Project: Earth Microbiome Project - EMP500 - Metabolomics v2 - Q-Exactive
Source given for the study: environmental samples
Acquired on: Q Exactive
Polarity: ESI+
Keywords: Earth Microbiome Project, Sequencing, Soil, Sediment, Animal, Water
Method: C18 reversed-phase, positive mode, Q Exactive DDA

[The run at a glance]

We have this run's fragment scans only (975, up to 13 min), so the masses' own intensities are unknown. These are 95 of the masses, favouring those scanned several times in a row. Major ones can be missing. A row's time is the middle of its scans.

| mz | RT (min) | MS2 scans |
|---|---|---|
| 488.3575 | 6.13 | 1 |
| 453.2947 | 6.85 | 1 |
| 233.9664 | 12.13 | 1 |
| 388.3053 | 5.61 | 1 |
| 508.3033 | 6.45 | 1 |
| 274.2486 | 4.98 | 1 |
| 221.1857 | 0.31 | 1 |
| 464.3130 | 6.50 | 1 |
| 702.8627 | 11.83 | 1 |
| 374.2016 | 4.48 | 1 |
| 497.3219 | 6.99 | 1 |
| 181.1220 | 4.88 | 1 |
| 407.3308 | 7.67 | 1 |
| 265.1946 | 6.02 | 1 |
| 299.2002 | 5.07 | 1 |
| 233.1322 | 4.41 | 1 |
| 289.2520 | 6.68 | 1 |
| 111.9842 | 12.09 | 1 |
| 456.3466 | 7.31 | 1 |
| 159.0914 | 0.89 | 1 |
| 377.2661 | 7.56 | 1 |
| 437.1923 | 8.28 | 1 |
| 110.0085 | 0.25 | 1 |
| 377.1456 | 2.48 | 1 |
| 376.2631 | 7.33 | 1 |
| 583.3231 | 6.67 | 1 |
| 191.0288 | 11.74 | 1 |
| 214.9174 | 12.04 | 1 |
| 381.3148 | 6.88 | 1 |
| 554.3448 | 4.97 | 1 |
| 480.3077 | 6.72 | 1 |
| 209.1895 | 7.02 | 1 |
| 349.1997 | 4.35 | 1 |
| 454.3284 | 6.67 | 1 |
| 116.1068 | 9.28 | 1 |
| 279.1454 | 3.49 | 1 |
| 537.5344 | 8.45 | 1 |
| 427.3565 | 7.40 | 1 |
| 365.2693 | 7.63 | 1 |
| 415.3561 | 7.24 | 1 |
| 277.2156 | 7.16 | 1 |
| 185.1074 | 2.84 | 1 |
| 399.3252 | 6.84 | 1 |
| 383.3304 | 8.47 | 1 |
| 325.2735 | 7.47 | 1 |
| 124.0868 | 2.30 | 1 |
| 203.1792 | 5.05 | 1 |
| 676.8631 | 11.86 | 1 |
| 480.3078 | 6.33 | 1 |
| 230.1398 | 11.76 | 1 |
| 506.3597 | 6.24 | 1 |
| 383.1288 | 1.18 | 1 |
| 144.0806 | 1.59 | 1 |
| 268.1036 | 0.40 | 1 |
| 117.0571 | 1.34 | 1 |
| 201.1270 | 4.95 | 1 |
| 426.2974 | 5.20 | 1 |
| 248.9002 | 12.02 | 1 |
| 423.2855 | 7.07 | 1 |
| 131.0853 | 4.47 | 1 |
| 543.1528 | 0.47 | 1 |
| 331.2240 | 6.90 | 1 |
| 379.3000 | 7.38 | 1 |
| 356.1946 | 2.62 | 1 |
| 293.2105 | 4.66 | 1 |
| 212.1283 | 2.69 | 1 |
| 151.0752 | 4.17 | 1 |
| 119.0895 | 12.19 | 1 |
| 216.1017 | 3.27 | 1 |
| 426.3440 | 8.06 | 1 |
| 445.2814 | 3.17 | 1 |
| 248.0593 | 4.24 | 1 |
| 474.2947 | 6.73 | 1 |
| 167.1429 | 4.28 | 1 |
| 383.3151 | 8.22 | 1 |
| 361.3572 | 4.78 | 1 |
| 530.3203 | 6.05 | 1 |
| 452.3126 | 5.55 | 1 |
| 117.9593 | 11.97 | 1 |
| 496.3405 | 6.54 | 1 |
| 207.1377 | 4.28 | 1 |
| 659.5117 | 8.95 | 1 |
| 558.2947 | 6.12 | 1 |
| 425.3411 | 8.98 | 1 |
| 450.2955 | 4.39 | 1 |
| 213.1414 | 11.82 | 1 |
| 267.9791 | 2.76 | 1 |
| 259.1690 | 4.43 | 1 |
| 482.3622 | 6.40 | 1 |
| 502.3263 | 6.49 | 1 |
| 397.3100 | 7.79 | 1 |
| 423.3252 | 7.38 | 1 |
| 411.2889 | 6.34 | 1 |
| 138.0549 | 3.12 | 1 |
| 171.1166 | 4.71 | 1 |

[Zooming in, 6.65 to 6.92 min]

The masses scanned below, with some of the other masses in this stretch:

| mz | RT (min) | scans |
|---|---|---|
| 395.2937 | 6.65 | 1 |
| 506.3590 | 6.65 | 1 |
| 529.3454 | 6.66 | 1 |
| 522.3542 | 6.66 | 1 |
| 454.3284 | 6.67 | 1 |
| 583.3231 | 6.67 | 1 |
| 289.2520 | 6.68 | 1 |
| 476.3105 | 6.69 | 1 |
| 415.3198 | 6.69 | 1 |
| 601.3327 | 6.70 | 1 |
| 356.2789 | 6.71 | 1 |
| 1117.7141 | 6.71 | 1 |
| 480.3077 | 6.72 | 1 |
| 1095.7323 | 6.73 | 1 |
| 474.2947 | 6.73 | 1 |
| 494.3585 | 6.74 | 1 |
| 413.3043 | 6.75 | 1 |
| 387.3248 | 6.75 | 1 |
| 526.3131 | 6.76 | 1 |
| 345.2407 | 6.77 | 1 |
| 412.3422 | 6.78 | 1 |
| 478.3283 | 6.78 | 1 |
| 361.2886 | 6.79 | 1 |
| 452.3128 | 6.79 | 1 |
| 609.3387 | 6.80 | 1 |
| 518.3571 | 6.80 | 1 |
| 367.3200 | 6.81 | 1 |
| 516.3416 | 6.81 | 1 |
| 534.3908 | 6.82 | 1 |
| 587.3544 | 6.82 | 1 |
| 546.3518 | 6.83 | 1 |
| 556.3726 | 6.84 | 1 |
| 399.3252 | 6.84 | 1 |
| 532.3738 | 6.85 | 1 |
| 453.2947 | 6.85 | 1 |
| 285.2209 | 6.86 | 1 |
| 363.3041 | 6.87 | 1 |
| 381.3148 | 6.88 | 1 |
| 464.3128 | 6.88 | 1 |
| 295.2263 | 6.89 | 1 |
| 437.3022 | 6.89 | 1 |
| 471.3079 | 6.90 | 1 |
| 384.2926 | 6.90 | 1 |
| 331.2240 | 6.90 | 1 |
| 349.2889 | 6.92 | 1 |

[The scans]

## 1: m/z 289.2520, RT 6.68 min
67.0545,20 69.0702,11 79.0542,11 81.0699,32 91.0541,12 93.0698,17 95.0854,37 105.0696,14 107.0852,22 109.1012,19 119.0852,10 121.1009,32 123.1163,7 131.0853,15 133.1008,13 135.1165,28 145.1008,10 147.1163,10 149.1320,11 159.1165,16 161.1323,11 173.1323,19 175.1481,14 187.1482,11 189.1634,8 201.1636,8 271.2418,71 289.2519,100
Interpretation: The ion is C20H33O+. Estimated probability 1.00. Likely class: Fatty Acyls.
Peak assignments: 67.0545 C5H7+ | 69.0702 C5H9+ | 79.0542 C6H7+ | 81.0699 C6H9+ | 91.0541 C7H7+ | 93.0698 C7H9+ | 95.0854 C7H11+ | 105.0696 C8H9+ | 107.0852 C8H11+ | 109.1012 C8H13+ | 119.0852 C9H11+ | 121.1009 C9H13+ | 123.1163 C9H15+ | 131.0853 C10H11+ | 133.1008 C10H13+ | 135.1165 C10H15+ | 145.1008 C11H13+ | 147.1163 C11H15+ | 149.1320 C11H17+ | 159.1165 C12H15+ | 161.1323 C12H17+ | 173.1323 C13H17+ | 175.1481 C13H19+ | 187.1482 C14H19+ | 189.1634 C14H21+ | 201.1636 C15H21+ (C5H12O lost) | 271.2418 C20H31+ (H2O lost) | 289.2519 C20H33O+ precursor

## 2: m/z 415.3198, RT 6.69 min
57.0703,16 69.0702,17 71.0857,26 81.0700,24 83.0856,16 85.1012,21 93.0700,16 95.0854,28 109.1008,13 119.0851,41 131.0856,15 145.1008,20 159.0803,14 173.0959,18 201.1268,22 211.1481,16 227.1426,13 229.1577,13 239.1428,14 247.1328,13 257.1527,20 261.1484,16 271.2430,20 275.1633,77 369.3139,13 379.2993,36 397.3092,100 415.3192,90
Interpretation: The ion is C27H43O3+. Estimated probability 0.96.
Peak assignments: 57.0703 C4H9+ | 69.0702 C5H9+ | 71.0857 C5H11+ | 81.0700 C6H9+ | 83.0856 C6H11+ | 85.1012 C6H13+ | 93.0700 C7H9+ | 95.0854 C7H11+ | 109.1008 C8H13+ | 119.0851 C9H11+ | 131.0856 C10H11+ | 145.1008 C11H13+ | 159.0803 C11H11O+ | 173.0959 C12H13O+ | 201.1268 C14H17O+ | 211.1481 C16H19+ | 227.1426 C16H19O+ | 229.1577 C16H21O+ | 247.1328 C15H19O3+ | 257.1527 C17H21O2+ | 261.1484 C16H21O3+ | 275.1633 C17H23O3+ | 369.3139 C26H41O+ (CH2O2 lost) | 379.2993 C27H39O+ (2 H2O lost) | 397.3092 C27H41O2+ (H2O lost) | 415.3192 C27H43O3+ precursor

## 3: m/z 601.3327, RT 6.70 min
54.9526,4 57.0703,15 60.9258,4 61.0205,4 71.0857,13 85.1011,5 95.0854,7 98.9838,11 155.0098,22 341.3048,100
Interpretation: Probably LPI 18:0, C27H53O12P, as [M+H]+. Estimated probability 0.70.
Peak assignments: 57.0703 C4H9+ | 71.0857 C5H11+ | 85.1011 C6H13+ | 95.0854 C7H11+ | 98.9838 H4O4P+ | 155.0098 C3H8O5P+ | 341.3048 C21H41O3+

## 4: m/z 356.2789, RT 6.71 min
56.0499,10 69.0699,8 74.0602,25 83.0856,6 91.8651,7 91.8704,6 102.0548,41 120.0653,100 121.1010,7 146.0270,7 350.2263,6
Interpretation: [M+H]+ of FA 16:1 amide of threonine, C20H37NO4; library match, given at the level the spectrum supports. The spectrum does not separate it from FA 16:1 amide of homoserine.
Peak assignments: 56.0499 C3H6N+ | 69.0699 C5H9+ | 74.0602 C3H8NO+ | 83.0856 C6H11+ | 102.0548 C4H8NO2+ | 120.0653 C4H10NO3+ | 121.1010 C9H13+

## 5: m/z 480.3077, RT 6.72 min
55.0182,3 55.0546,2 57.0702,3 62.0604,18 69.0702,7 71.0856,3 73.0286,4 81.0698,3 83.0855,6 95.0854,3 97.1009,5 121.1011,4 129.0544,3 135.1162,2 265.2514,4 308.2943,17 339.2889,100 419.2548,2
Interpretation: Fragments are those of a lysophosphatidylethanolamine. Mass fits LPE 18:1, C23H46NO7P, as [M+H]+.
Peak assignments: 62.0604 C2H8NO+ | 69.0702 C5H9+ | 83.0855 C6H11+ | 97.1009 C7H13+ | 265.2514 C18H33O+ | 308.2943 C20H38NO+ | 339.2889 C21H39O3+

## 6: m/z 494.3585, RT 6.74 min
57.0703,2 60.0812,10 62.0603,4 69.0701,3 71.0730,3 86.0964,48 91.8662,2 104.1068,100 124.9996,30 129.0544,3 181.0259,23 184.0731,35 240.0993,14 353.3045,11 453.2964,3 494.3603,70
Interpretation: Lipid LPC O-17:1 (C25H52NO6P, [M+H]+); chains and positions are not fixed. Estimated probability 0.97.
Peak assignments: 60.0812 C3H10N+ | 62.0603 C2H8NO+ | 86.0964 C5H12N+ | 104.1068 C5H14NO+ | 124.9996 C2H6O4P+ | 181.0259 C5H10O5P+ | 184.0731 C5H15NO4P+ | 240.0993 C8H19NO5P+ | 353.3045 C22H41O3+ | 494.3603 C25H53NO6P+ precursor

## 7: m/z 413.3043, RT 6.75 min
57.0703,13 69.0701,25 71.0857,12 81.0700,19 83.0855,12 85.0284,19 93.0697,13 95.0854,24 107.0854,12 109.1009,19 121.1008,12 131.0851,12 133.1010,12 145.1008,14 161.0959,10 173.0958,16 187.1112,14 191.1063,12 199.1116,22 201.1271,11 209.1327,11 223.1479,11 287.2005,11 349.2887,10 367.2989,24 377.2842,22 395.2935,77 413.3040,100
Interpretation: The ion is C27H41O3+. Estimated probability 1.00.
Peak assignments: 57.0703 C4H9+ | 69.0701 C5H9+ | 71.0857 C5H11+ | 81.0700 C6H9+ | 83.0855 C6H11+ | 85.0284 C4H5O2+ | 93.0697 C7H9+ | 95.0854 C7H11+ | 107.0854 C8H11+ | 109.1009 C8H13+ | 121.1008 C9H13+ | 131.0851 C10H11+ | 133.1010 C10H13+ | 145.1008 C11H13+ | 161.0959 C11H13O+ | 173.0958 C12H13O+ | 187.1112 C13H15O+ | 191.1063 C12H15O2+ | 199.1116 C14H15O+ | 201.1271 C14H17O+ | 209.1327 C16H17+ | 223.1479 C17H19+ | 287.2005 C19H27O2+ | 349.2887 C26H37+ (CH2O2 + H2O lost) | 367.2989 C26H39O+ (CH2O2 lost) | 377.2842 C27H37O+ (2 H2O lost) | 395.2935 C27H39O2+ (H2O lost) | 413.3040 C27H41O3+ precursor

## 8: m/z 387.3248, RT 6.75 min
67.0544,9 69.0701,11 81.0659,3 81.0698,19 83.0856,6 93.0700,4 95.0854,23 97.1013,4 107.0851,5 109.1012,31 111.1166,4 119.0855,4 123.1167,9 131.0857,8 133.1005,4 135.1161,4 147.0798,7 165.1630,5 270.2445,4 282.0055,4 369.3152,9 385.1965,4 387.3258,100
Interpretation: The ion is C26H43O2+. Estimated probability 0.97.
Peak assignments: 67.0544 C5H7+ | 69.0701 C5H9+ | 81.0698 C6H9+ | 83.0856 C6H11+ | 93.0700 C7H9+ | 95.0854 C7H11+ | 97.1013 C7H13+ | 107.0851 C8H11+ | 109.1012 C8H13+ | 111.1166 C8H15+ | 119.0855 C9H11+ | 123.1167 C9H15+ | 131.0857 C10H11+ | 133.1005 C10H13+ | 135.1161 C10H15+ | 147.0798 C10H11O+ | 165.1630 C12H21+ | 369.3152 C26H41O+ (H2O lost) | 387.3258 C26H43O2+ precursor

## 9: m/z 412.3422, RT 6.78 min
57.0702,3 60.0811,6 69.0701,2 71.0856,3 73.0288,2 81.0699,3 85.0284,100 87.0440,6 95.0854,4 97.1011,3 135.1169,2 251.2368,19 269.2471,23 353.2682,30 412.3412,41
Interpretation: CAR 17:1, C24H45NO4, [M+H]+; acylcarnitine by its class-specific fragments. Double-bond position and branching are not determined.
Peak assignments: 60.0811 C3H10N+ | 85.0284 C4H5O2+ | 87.0440 C4H7O2+ | 95.0854 C7H11+ | 251.2368 C17H31O+ | 269.2471 C17H33O2+ | 353.2682 C21H37O4+ (C3H9N lost) | 412.3412 C24H46NO4+ precursor

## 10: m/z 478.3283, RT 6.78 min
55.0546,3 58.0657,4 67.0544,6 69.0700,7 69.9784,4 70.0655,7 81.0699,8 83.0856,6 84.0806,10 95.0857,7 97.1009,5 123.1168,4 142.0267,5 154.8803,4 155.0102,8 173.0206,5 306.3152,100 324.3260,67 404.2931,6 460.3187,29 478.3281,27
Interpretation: Lipid LPE O-19:2 (C24H48NO6P, [M+H]+); chains and positions are not fixed. Estimated probability 0.90.
Peak assignments: 67.0544 C5H7+ | 69.0700 C5H9+ | 70.0655 C4H8N+ | 81.0699 C6H9+ | 83.0856 C6H11+ | 84.0806 C5H10N+ | 95.0857 C7H11+ | 97.1009 C7H13+ | 123.1168 C9H15+ | 142.0267 C2H9NO4P+ | 155.0102 C3H8O5P+ | 173.0206 C3H10O6P+ | 306.3152 C21H40N+ | 324.3260 C21H42NO+ | 404.2931 C21H43NO4P+ (C3H6O2 lost) | 460.3187 C24H47NO5P+ (H2O lost) | 478.3281 C24H49NO6P+ precursor

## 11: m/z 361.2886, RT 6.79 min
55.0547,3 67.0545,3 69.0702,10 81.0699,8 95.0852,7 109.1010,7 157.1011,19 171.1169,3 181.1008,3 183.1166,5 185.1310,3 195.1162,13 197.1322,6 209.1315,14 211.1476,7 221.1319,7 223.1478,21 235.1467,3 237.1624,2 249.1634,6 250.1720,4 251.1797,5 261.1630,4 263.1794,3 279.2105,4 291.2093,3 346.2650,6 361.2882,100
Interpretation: The ion is C27H37+. Estimated probability 0.99.
Peak assignments: 55.0547 C4H7+ | 67.0545 C5H7+ | 69.0702 C5H9+ | 81.0699 C6H9+ | 95.0852 C7H11+ | 109.1010 C8H13+ | 157.1011 C12H13+ | 171.1169 C13H15+ | 181.1008 C14H13+ | 183.1166 C14H15+ | 195.1162 C15H15+ | 197.1322 C15H17+ | 209.1315 C16H17+ | 211.1476 C16H19+ | 221.1319 C17H17+ | 223.1478 C17H19+ | 249.1634 C19H21+ | 250.1720 C19H22+• | 251.1797 C19H23+ | 261.1630 C20H21+ | 263.1794 C20H23+ (C7H14 lost) | 279.2105 C21H27+ (C6H10 lost) | 346.2650 C26H34+• | 361.2882 C27H37+ precursor

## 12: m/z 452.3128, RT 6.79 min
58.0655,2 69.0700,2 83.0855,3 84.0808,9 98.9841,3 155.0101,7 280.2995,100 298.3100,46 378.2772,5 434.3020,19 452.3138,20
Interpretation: Lipid LPE O-17:1 (C22H46NO6P, [M+H]+); chains and positions are not fixed. Estimated probability 0.97.
Peak assignments: 84.0808 C5H10N+ | 155.0101 C3H8O5P+ | 280.2995 C19H38N+ | 298.3100 C19H40NO+ | 378.2772 C19H41NO4P+ (C3H6O2 lost) | 434.3020 C22H45NO5P+ (H2O lost) | 452.3138 C22H47NO6P+ precursor

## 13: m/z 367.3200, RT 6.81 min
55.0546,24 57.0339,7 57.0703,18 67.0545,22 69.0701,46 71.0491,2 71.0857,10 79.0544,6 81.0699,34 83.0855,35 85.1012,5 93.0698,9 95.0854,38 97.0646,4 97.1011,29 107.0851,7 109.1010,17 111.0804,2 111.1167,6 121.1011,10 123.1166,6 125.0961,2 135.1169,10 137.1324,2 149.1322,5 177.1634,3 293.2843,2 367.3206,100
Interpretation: The ion is C23H43O3+. Estimated probability 1.00. Likely class: Glycerolipids.
Peak assignments: 55.0546 C4H7+ | 57.0339 C3H5O+ | 57.0703 C4H9+ | 67.0545 C5H7+ | 69.0701 C5H9+ | 71.0491 C4H7O+ | 71.0857 C5H11+ | 79.0544 C6H7+ | 81.0699 C6H9+ | 83.0855 C6H11+ | 85.1012 C6H13+ | 93.0698 C7H9+ | 95.0854 C7H11+ | 97.0646 C6H9O+ | 97.1011 C7H13+ | 107.0851 C8H11+ | 109.1010 C8H13+ | 111.0804 C7H11O+ | 111.1167 C8H15+ | 121.1011 C9H13+ | 123.1166 C9H15+ | 125.0961 C8H13O+ | 135.1169 C10H15+ | 137.1324 C10H17+ | 149.1322 C11H17+ | 177.1634 C13H21+ | 293.2843 C20H37O+ (C3H6O2 lost) | 367.3206 C23H43O3+ precursor

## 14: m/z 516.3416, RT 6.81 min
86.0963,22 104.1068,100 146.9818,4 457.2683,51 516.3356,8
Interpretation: Comes out with scan 6, and the two masses fit one molecule, C25H52NO6P, as [M+H]+ there and [M+Na]+ here. The ion is then C25H52NNaO6P+.
Peak assignments: 86.0963 C5H12N+ | 104.1068 C5H14NO+ | 457.2683 C22H43NaO6P+ (C3H9N lost)

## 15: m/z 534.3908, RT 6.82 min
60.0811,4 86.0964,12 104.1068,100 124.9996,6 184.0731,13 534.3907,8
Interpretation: The ion is C28H57NO6P+. Estimated probability 0.99. Likely class: Glycerophospholipids.
Peak assignments: 60.0811 C3H10N+ | 86.0964 C5H12N+ | 104.1068 C5H14NO+ | 124.9996 C2H6O4P+ | 184.0731 C5H15NO4P+ | 534.3907 C28H57NO6P+ precursor

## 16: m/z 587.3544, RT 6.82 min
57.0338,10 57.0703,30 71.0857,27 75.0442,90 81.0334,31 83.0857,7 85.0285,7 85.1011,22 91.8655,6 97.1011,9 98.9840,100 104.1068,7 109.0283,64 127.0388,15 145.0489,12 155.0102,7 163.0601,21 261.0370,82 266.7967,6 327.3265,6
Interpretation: Ion C27H56O11P+, likely [M+H]+ of C27H55O11P; structure open. Estimated probability 0.98.
Peak assignments: 57.0338 C3H5O+ | 57.0703 C4H9+ | 71.0857 C5H11+ | 75.0442 C3H7O2+ | 81.0334 C5H5O+ | 83.0857 C6H11+ | 85.0285 C4H5O2+ | 85.1011 C6H13+ | 97.1011 C7H13+ | 98.9840 H4O4P+ | 109.0283 C6H5O2+ | 127.0388 C6H7O3+ | 145.0489 C6H9O4+ | 155.0102 C3H8O5P+ | 163.0601 C6H11O5+ | 261.0370 C6H14O9P+ | 327.3265 C21H43O2+

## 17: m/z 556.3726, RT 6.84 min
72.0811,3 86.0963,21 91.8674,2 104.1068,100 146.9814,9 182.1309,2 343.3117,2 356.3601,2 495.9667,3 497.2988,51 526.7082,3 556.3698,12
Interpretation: Probably LPC O-20:2, C28H56NO6P, as [M+Na]+. Estimated probability 0.79.
Peak assignments: 86.0963 C5H12N+ | 104.1068 C5H14NO+ | 146.9814 C2H5NaO4P+ | 497.2988 C25H47NaO6P+ (C3H9N lost) | 556.3698 C28H56NNaO6P+ precursor

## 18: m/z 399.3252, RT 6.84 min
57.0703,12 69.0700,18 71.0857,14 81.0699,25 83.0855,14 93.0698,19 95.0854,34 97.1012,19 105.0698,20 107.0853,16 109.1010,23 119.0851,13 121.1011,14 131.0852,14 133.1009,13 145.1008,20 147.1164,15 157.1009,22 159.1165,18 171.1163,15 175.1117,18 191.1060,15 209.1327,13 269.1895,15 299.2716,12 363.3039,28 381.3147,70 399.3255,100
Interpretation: The ion is C27H43O2+. Estimated probability 1.00.
Peak assignments: 57.0703 C4H9+ | 69.0700 C5H9+ | 71.0857 C5H11+ | 81.0699 C6H9+ | 83.0855 C6H11+ | 93.0698 C7H9+ | 95.0854 C7H11+ | 97.1012 C7H13+ | 105.0698 C8H9+ | 107.0853 C8H11+ | 109.1010 C8H13+ | 119.0851 C9H11+ | 121.1011 C9H13+ | 131.0852 C10H11+ | 133.1009 C10H13+ | 145.1008 C11H13+ | 147.1164 C11H15+ | 157.1009 C12H13+ | 159.1165 C12H15+ | 171.1163 C13H15+ | 175.1117 C12H15O+ | 191.1060 C12H15O2+ | 209.1327 C16H17+ | 269.1895 C19H25O+ | 363.3039 C27H39+ (2 H2O lost) | 381.3147 C27H41O+ (H2O lost) | 399.3255 C27H43O2+ precursor

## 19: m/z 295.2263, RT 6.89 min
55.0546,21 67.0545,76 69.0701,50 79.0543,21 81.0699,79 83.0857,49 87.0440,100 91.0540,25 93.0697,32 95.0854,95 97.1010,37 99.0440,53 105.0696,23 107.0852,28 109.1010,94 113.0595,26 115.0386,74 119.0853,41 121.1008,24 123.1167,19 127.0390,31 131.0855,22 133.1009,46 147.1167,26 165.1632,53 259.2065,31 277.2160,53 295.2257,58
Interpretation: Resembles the [M+H]+ spectrum of FA 18:2 (m/z 281.2475); the precursor differs by +O -H2. Formula C18H30O3, [M+H]+. The scaffold is a hypothesis.
Peak assignments: 55.0546 C4H7+ | 67.0545 C5H7+ | 69.0701 C5H9+ | 79.0543 C6H7+ | 81.0699 C6H9+ | 83.0857 C6H11+ | 87.0440 C4H7O2+ | 91.0540 C7H7+ | 93.0697 C7H9+ | 95.0854 C7H11+ | 97.1010 C7H13+ | 99.0440 C5H7O2+ | 105.0696 C8H9+ | 107.0852 C8H11+ | 109.1010 C8H13+ | 113.0595 C6H9O2+ | 119.0853 C9H11+ | 121.1008 C9H13+ | 123.1167 C9H15+ | 131.0855 C10H11+ | 133.1009 C10H13+ | 147.1167 C11H15+ | 295.2257 C18H31O3+ precursor

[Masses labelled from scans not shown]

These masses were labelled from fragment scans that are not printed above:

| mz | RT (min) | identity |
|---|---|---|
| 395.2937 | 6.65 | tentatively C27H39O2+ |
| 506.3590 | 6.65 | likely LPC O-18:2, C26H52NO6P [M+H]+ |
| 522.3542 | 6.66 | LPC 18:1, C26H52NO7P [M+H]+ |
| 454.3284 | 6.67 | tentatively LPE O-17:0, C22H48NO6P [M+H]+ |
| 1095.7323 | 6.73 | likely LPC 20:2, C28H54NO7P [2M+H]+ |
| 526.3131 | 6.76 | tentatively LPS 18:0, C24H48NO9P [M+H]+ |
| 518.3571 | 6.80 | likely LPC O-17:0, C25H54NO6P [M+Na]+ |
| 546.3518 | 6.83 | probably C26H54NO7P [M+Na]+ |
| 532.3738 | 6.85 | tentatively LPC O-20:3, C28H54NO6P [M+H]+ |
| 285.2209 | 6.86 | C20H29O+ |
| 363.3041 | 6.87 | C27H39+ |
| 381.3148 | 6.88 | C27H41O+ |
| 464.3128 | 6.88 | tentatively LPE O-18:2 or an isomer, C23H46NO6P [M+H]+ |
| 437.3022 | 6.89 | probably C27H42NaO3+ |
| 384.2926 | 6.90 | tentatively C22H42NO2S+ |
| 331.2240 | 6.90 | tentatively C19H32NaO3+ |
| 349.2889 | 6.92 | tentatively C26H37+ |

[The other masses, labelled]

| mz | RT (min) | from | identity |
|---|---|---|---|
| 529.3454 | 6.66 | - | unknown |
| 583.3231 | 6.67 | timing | probably [M+H-H2O]+ of the molecule that gives 601.3327 (likely LPI 18:0) |
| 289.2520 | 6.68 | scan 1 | C20H33O+ |
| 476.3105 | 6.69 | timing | probably [M+Na]+ of the molecule that gives 454.3284 (tentatively LPE O-17:0) |
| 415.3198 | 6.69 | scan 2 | C27H43O3+ |
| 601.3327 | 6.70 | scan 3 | likely LPI 18:0, C27H53O12P [M+H]+ |
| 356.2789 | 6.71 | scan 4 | putatively FA 16:1 amide of threonine or an isomer, C20H37NO4 [M+H]+ |
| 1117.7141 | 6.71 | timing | probably [2M+Na]+ of the molecule that gives 1095.7323 (likely LPC 20:2) |
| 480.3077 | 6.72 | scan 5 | LPE 18:1, C23H46NO7P [M+H]+ |
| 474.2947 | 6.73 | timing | probably [M+Na]+ of the molecule that gives 452.3128 (LPE O-17:1) |
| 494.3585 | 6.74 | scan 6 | LPC O-17:1, C25H52NO6P [M+H]+ |
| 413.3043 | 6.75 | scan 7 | C27H41O3+ |
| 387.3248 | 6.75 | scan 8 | C26H43O2+ |
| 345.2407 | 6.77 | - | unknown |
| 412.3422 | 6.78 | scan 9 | CAR 17:1, C24H45NO4 [M+H]+ |
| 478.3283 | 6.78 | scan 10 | LPE O-19:2, C24H48NO6P [M+H]+ |
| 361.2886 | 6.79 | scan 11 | C27H37+ |
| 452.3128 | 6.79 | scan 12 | LPE O-17:1, C22H46NO6P [M+H]+ |
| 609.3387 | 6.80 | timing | probably [M+Na]+ of the molecule that gives 587.3544 (C27H55O11P) |
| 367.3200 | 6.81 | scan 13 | C23H43O3+ |
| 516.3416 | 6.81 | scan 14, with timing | probably [M+Na]+ of the molecule that gives 494.3585 (LPC O-17:1) |
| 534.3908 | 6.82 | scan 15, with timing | probably [M+H]+ of the molecule that gives 556.3726 (likely LPC O-20:2) |
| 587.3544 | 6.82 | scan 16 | probably C27H55O11P [M+H]+ |
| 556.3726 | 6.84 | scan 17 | likely LPC O-20:2, C28H56NO6P [M+Na]+ |
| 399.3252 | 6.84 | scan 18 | C27H43O2+ |
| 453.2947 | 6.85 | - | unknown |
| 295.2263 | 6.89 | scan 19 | probably C18H30O3 [M+H]+ |
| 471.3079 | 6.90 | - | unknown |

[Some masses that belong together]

- At 6.67 min, 2 masses probably come from one molecule, tentatively LPE O-17:0 (C22H48NO6P): 454.3284 [M+H]+ and 476.3105 [M+Na]+.
- At 6.70 min, 2 masses probably come from one molecule, likely LPI 18:0 (C27H53O12P): 601.3327 [M+H]+ and 583.3231 [M+H-H2O]+.
- At 6.73 min, 2 masses probably come from one molecule, likely LPC 20:2 (C28H54NO7P): 1095.7323 [2M+H]+ and 1117.7141 [2M+Na]+.
- At 6.74 min, 2 masses probably come from one molecule, LPC O-17:1 (C25H52NO6P): 494.3585 [M+H]+ and 516.3416 [M+Na]+.
- At 6.79 min, 2 masses probably come from one molecule, LPE O-17:1 (C22H46NO6P): 452.3128 [M+H]+ and 474.2947 [M+Na]+.
- At 6.82 min, 2 masses probably come from one molecule, C27H55O11P: 587.3544 [M+H]+ and 609.3387 [M+Na]+.
- At 6.84 min, 2 masses probably come from one molecule, likely LPC O-20:2 (C28H56NO6P): 556.3726 [M+Na]+ and 534.3908 [M+H]+.